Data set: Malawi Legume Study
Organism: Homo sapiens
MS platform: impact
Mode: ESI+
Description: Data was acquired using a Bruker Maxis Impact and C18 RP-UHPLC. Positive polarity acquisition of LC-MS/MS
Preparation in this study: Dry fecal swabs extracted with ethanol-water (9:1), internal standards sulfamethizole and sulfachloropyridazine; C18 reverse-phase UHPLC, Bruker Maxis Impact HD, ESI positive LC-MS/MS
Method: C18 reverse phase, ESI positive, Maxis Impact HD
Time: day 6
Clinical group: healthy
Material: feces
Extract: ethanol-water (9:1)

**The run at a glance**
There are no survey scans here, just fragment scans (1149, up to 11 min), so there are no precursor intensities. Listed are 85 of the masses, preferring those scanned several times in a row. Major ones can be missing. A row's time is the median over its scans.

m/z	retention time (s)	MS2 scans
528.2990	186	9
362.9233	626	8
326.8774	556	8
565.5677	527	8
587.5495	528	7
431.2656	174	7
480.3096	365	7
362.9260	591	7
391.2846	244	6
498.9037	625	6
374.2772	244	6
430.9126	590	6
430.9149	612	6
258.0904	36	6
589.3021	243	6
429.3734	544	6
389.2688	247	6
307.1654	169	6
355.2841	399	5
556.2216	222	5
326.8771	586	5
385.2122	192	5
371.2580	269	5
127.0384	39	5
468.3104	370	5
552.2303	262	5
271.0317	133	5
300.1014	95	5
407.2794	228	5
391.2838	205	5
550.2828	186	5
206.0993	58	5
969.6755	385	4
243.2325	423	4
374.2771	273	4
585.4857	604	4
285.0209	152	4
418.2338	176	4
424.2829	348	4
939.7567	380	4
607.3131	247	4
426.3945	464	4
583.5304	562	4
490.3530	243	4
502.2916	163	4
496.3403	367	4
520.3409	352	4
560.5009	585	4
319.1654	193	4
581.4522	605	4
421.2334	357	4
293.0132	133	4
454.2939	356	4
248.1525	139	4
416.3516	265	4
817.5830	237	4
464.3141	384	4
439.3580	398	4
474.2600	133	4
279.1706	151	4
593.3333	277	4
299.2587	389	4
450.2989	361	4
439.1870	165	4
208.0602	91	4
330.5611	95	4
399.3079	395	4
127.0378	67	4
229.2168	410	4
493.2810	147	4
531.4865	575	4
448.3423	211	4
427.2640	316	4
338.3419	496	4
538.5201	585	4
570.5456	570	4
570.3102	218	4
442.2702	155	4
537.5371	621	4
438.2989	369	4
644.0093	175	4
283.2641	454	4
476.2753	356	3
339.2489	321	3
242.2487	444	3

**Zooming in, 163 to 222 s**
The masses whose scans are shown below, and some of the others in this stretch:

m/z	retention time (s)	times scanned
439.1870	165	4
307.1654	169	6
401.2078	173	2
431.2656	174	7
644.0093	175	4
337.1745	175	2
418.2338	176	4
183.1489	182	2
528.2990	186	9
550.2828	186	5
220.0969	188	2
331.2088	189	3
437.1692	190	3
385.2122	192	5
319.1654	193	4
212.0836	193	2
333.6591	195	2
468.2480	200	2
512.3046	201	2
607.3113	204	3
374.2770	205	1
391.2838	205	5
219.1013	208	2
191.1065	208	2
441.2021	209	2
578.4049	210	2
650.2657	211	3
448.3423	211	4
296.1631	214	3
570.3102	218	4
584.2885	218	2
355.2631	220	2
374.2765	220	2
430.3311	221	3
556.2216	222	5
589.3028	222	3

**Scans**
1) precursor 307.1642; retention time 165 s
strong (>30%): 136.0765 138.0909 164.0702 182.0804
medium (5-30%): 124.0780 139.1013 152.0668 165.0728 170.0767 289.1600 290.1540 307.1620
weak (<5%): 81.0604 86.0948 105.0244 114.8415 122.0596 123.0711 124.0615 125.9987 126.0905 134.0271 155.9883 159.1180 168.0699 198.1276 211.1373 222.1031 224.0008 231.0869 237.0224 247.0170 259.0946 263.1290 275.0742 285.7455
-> The ion is C16H23N2O4+.
Peaks: 122.0596 = C7H8NO+ | 126.0905 = C7H12NO+ | 136.0765 = C8H10NO+ | 138.0909 = C8H12NO+ | 159.1180 = C12H15+ | 164.0702 = C9H10NO2+ | 182.0804 = C9H12NO3+ | 307.1620 = C16H23N2O4+ precursor

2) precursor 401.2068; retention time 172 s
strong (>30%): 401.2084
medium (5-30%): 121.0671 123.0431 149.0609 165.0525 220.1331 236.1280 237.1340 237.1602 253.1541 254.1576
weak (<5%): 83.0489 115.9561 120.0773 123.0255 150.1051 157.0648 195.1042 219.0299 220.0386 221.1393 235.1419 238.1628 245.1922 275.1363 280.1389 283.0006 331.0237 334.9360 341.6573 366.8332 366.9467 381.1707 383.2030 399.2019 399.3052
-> Ion C22H29N2O5+, likely [M+H]+ of C22H28N2O5; structure open. Likely class: Phenols.
Ranked candidates for C22H28N2O5 [M+H]+: O=C(CCc1ccc(O)cc1)NCCCCNC(=O)CCc1ccc(O)c(O)c1 (in silico), p=0.22 | none of these, p=0.78
Peaks: 83.0489 = C5H7O+ | 123.0431 = C7H7O2+ | 149.0609 = C9H9O2+ | 157.0648 = C11H9O+ | 219.0299 = C11H7O5+ | 220.1331 = C13H18NO2+ | 236.1280 = C13H18NO3+ | 237.1602 = C13H21N2O2+ | 253.1541 = C13H21N2O3+

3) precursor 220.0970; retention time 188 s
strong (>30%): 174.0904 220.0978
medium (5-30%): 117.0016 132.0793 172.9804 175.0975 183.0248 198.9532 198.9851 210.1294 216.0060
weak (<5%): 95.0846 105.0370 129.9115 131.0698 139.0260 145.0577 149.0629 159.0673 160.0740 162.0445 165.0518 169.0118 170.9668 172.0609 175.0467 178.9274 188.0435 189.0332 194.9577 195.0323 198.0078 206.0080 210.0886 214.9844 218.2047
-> The ion is C12H14NO3+.
Peaks: 131.0698 = C6H11O3+ loss of C6H3N | 174.0904 = C11H12NO+ loss of CH2O2 | 220.0978 = C12H14NO3+ precursor

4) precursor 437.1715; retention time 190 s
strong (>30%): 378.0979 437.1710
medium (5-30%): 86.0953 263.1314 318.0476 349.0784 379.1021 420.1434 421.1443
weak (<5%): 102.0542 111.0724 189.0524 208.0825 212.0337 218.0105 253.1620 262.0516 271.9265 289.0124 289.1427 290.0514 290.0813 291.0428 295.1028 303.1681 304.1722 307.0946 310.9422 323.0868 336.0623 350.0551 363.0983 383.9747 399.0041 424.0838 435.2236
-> Ion formula probably C24H25N2O6+. This scan alone may not settle the call.
Peaks: 86.0953 = C5H12N+ | 102.0542 = C4H8NO2+ | 208.0825 = C7H14NO6+ | 289.1427 = C17H21O4+ | 290.0813 = C18H12NO3+ | 304.1722 = C21H22NO+ | 363.0983 = C20H15N2O5+ loss of C4H10O | 378.0979 = C21H16NO6+ loss of C3H9N | 420.1434 = C24H22NO6+ loss of NH3 | 437.1710 = C24H25N2O6+ precursor

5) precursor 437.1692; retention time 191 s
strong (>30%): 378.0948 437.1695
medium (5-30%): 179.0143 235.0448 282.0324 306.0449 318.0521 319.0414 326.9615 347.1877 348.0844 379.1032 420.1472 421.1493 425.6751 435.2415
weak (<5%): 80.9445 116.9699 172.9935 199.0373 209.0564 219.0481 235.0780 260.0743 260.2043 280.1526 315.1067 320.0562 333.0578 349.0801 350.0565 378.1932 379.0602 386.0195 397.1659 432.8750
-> Ion formula probably C24H25N2O6+. This scan alone may not settle the call.
Peaks: 209.0564 = C9H9N2O4+ | 320.0562 = C18H10NO5+ | 348.0844 = C20H14NO5+ loss of C4H11NO | 349.0801 = C19H13N2O5+ loss of C5H12O | 378.0948 = C21H16NO6+ loss of C3H9N | 397.1659 = C23H25O6+ loss of CN2 | 420.1472 = C24H22NO6+ loss of NH3 | 437.1695 = C24H25N2O6+ precursor

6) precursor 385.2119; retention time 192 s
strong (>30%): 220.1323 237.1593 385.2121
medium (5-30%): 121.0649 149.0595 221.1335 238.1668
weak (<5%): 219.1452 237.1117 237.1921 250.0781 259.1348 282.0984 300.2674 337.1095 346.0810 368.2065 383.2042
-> The ion is C22H29N2O4+.
Peaks: 121.0649 = C8H9O+ | 149.0595 = C9H9O2+ | 220.1323 = C13H18NO2+ | 237.1593 = C13H21N2O2+ | 259.1348 = C16H19O3+ | 385.2121 = C22H29N2O4+ precursor

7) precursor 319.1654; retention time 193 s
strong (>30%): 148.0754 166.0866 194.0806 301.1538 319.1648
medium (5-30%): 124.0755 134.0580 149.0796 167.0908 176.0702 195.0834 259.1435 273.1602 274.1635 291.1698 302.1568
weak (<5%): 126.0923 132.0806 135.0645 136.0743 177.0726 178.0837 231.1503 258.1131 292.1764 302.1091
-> Ion C17H23N2O4+, likely [M+H]+ of C17H22N2O4; structure open.
Peaks: 124.0755 = C7H10NO+ | 148.0754 = C9H10NO+ | 166.0866 = C9H12NO2+ | 176.0702 = C10H10NO2+ | 194.0806 = C10H12NO3+ | 231.1503 = C14H19N2O+ loss of C3H4O3 | 259.1435 = C15H19N2O2+ loss of C2H4O2 | 273.1602 = C16H21N2O2+ loss of CH2O2 | 291.1698 = C16H23N2O3+ loss of CO | 301.1538 = C17H21N2O3+ loss of H2O | 319.1648 = C17H23N2O4+ precursor

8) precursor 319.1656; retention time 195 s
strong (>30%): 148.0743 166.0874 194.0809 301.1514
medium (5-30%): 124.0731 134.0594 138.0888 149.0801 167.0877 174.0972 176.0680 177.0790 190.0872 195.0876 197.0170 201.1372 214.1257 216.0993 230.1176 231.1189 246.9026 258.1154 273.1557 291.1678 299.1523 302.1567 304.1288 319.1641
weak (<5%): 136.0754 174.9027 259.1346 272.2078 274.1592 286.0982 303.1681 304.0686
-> Ion C17H23N2O4+, likely [M+H]+ of C17H22N2O4; structure open. This scan alone may not settle the call.
Ranked candidates for C17H22N2O4 [M+H]+: CCc1c(Cc2[nH]c(C(=O)O)c(C)c2CC)[nH]c(C(=O)O)c1C, p=0.12 | none of these, p=0.88
Peaks: 134.0594 = C8H8NO+ | 136.0754 = C8H10NO+ | 166.0874 = C9H12NO2+ | 190.0872 = C11H12NO2+ | 194.0809 = C10H12NO3+ | 201.1372 = C13H17N2+ | 230.1176 = C14H16NO2+ loss of C3H7NO2 | 259.1346 = C16H19O3+ loss of CH4N2O | 319.1641 = C17H23N2O4+ precursor

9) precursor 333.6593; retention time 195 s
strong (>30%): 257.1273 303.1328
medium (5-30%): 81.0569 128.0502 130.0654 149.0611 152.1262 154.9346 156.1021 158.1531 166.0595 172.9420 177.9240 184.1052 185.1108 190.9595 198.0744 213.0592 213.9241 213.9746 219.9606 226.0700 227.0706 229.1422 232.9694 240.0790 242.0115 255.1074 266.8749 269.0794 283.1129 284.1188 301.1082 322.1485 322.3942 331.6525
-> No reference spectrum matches. No confident formula. Small ions: 130.0654 C9H8N+, 128.0502 C9H6N+.

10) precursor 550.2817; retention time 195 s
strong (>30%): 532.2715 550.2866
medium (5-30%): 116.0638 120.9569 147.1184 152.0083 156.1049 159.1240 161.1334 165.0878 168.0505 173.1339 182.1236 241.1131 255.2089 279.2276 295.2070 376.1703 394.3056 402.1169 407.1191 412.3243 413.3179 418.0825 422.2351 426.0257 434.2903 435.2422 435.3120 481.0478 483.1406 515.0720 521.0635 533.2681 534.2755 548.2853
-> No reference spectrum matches. No confident formula. Precursor loses H2O to 532.2715. Small ions: 161.1334 C12H17+.

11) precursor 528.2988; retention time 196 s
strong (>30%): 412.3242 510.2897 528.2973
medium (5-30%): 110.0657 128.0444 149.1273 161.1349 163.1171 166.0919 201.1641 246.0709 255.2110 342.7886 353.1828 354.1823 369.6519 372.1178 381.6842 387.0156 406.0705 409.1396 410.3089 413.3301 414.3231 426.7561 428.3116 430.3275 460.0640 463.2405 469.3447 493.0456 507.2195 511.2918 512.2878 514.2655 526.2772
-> Ion formula probably C27H46NO7S+.
Peaks: 161.1349 = C9H21S+ | 201.1641 = C15H21+ | 255.2110 = C19H27+ | 412.3242 = C24H46NO2S+ | 414.3231 = C23H44NO5+ | 510.2897 = C27H44NO6S+ loss of H2O | 528.2973 = C27H46NO7S+ precursor

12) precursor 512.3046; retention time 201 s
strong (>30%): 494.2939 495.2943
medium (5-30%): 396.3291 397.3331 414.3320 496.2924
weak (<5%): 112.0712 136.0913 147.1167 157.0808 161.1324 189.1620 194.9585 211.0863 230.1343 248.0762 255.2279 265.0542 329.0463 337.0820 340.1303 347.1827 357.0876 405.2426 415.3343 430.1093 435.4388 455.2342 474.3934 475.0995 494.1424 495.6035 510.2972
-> Ion C27H46NO6S+, likely [M+H]+ of C27H45NO6S; structure open.
Ranked candidates for C27H45NO6S [M+H]+: CC1CNC2C(C)C3C(CC4C5CCC6CC(OS(=O)(=O)O)CCC6(C)C5CCC43C)OC2(O)C1 (in silico), p=0.15 | none of these, p=0.85
Peaks: 147.1167 = C11H15+ | 161.1324 = C12H17+ | 396.3291 = C24H46NOS+ | 494.2939 = C27H44NO5S+ loss of H2O

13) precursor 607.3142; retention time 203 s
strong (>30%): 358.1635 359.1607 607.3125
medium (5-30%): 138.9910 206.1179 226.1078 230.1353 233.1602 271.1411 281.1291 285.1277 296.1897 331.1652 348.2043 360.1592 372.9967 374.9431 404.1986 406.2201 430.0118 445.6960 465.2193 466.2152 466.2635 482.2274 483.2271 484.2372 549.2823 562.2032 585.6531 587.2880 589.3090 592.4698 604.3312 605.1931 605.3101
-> Ion formula probably C33H43N4O7+. This scan alone may not settle the call.
Peaks: 206.1179 = C12H16NO2+ | 226.1078 = C11H16NO4+ | 233.1602 = C9H21N4O3+ | 271.1411 = C11H19N4O4+ | 281.1291 = C17H17N2O2+ | 285.1277 = C21H17O+ | 331.1652 = C18H23N2O4+ | 359.1607 = C19H23N2O5+ | 360.1592 = C23H22NO3+ | 404.1986 = C24H26N3O3+ | 406.2201 = C22H32NO6+ | 465.2193 = C30H29N2O3+ | 482.2274 = C26H32N3O6+

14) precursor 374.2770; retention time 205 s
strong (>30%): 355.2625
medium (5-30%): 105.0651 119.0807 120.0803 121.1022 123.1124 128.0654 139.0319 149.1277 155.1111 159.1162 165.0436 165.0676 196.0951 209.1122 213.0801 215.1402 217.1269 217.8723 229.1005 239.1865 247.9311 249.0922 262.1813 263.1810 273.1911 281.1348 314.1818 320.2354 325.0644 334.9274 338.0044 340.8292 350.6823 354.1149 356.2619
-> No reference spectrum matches. No confident formula. Small ions: 149.1277 C6H17N2O2+, 121.1022 C9H13+, 119.0807 C4H11N2O2+, 105.0651 C3H9N2O2+.

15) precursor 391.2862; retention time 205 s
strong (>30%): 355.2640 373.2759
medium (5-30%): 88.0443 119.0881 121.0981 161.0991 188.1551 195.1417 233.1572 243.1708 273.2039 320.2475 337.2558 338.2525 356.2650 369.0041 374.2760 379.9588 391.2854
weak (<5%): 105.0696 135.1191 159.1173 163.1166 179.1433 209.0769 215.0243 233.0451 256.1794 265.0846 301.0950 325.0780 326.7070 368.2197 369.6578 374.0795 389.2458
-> Ion C24H39O4+, likely [M+H]+ of C24H38O4; structure open. Likely class: Steroids and steroid derivatives.
Peaks: 105.0696 = C8H9+ | 159.1173 = C12H15+ | 179.1433 = C12H19O+ | 355.2640 = C24H35O2+ loss of 2 H2O | 373.2759 = C24H37O3+ loss of H2O | 391.2854 = C24H39O4+ precursor

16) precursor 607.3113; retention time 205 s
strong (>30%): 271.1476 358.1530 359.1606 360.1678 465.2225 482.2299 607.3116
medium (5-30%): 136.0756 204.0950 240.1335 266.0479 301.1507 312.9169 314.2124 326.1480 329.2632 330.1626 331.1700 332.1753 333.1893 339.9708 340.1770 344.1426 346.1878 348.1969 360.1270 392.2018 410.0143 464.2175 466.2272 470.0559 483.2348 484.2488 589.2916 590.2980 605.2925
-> Ion formula probably C33H43N4O7+. This scan alone may not settle the call.
Peaks: 136.0756 = C8H10NO+ | 240.1335 = C11H18N3O3+ | 271.1476 = C21H19+ | 301.1507 = C12H21N4O5+ | 314.2124 = C20H28NO2+ | 330.1626 = C21H20N3O+ | 331.1700 = C23H23O2+ | 332.1753 = C21H22N3O+ | 333.1893 = C16H29O7+ | 340.1770 = C17H26NO6+ | 346.1878 = C16H28NO7+ | 348.1969 = C23H26NO2+ | 359.1606 = C19H23N2O5+ | 464.2175 = C26H30N3O5+ | 484.2488 = C31H34NO4+ | 607.3116 = C33H43N4O7+ precursor

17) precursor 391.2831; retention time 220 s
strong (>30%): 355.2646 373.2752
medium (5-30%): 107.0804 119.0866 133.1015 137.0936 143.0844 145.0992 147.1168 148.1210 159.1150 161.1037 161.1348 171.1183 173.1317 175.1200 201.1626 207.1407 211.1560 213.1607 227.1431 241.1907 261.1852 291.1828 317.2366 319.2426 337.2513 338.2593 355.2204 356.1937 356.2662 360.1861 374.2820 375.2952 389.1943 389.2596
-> The ion is C24H39O4+. Likely class: Steroids and steroid derivatives.
Peaks: 119.0866 = C9H11+ | 133.1015 = C10H13+ | 143.0844 = C11H11+ | 147.1168 = C11H15+ | 171.1183 = C13H15+ | 173.1317 = C13H17+ | 201.1626 = C15H21+ | 261.1852 = C17H25O2+ | 319.2426 = C24H31+ | 337.2513 = C24H33O+ loss of 3 H2O | 355.2646 = C24H35O2+ loss of 2 H2O | 373.2752 = C24H37O3+ loss of H2O

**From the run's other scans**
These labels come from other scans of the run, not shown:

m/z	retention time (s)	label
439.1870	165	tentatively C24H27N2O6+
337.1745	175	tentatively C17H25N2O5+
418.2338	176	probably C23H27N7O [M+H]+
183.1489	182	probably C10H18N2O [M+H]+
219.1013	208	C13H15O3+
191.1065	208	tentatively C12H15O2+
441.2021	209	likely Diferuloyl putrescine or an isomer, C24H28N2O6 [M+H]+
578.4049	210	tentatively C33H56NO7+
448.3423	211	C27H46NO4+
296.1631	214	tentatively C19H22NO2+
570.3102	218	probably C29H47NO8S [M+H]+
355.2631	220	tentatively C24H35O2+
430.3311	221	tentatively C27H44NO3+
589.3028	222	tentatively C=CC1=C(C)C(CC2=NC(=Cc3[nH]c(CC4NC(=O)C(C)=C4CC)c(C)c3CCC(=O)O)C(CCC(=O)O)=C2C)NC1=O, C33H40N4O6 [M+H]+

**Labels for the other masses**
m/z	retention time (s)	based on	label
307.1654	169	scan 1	C16H23N2O4+
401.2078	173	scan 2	probably C22H28N2O5 [M+H]+
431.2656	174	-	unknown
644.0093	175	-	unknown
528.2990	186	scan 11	tentatively C27H46NO7S+
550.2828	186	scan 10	unknown
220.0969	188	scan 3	C12H14NO3+
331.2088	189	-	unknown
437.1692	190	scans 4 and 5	tentatively C24H25N2O6+
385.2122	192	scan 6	C22H29N2O4+
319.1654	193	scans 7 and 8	probably C17H22N2O4 [M+H]+
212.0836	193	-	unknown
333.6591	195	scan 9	unknown
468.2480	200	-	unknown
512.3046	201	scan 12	probably C27H45NO6S [M+H]+
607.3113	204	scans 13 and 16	tentatively C33H43N4O7+
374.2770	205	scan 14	unknown
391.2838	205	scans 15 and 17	probably C24H38O4 [M+H]+
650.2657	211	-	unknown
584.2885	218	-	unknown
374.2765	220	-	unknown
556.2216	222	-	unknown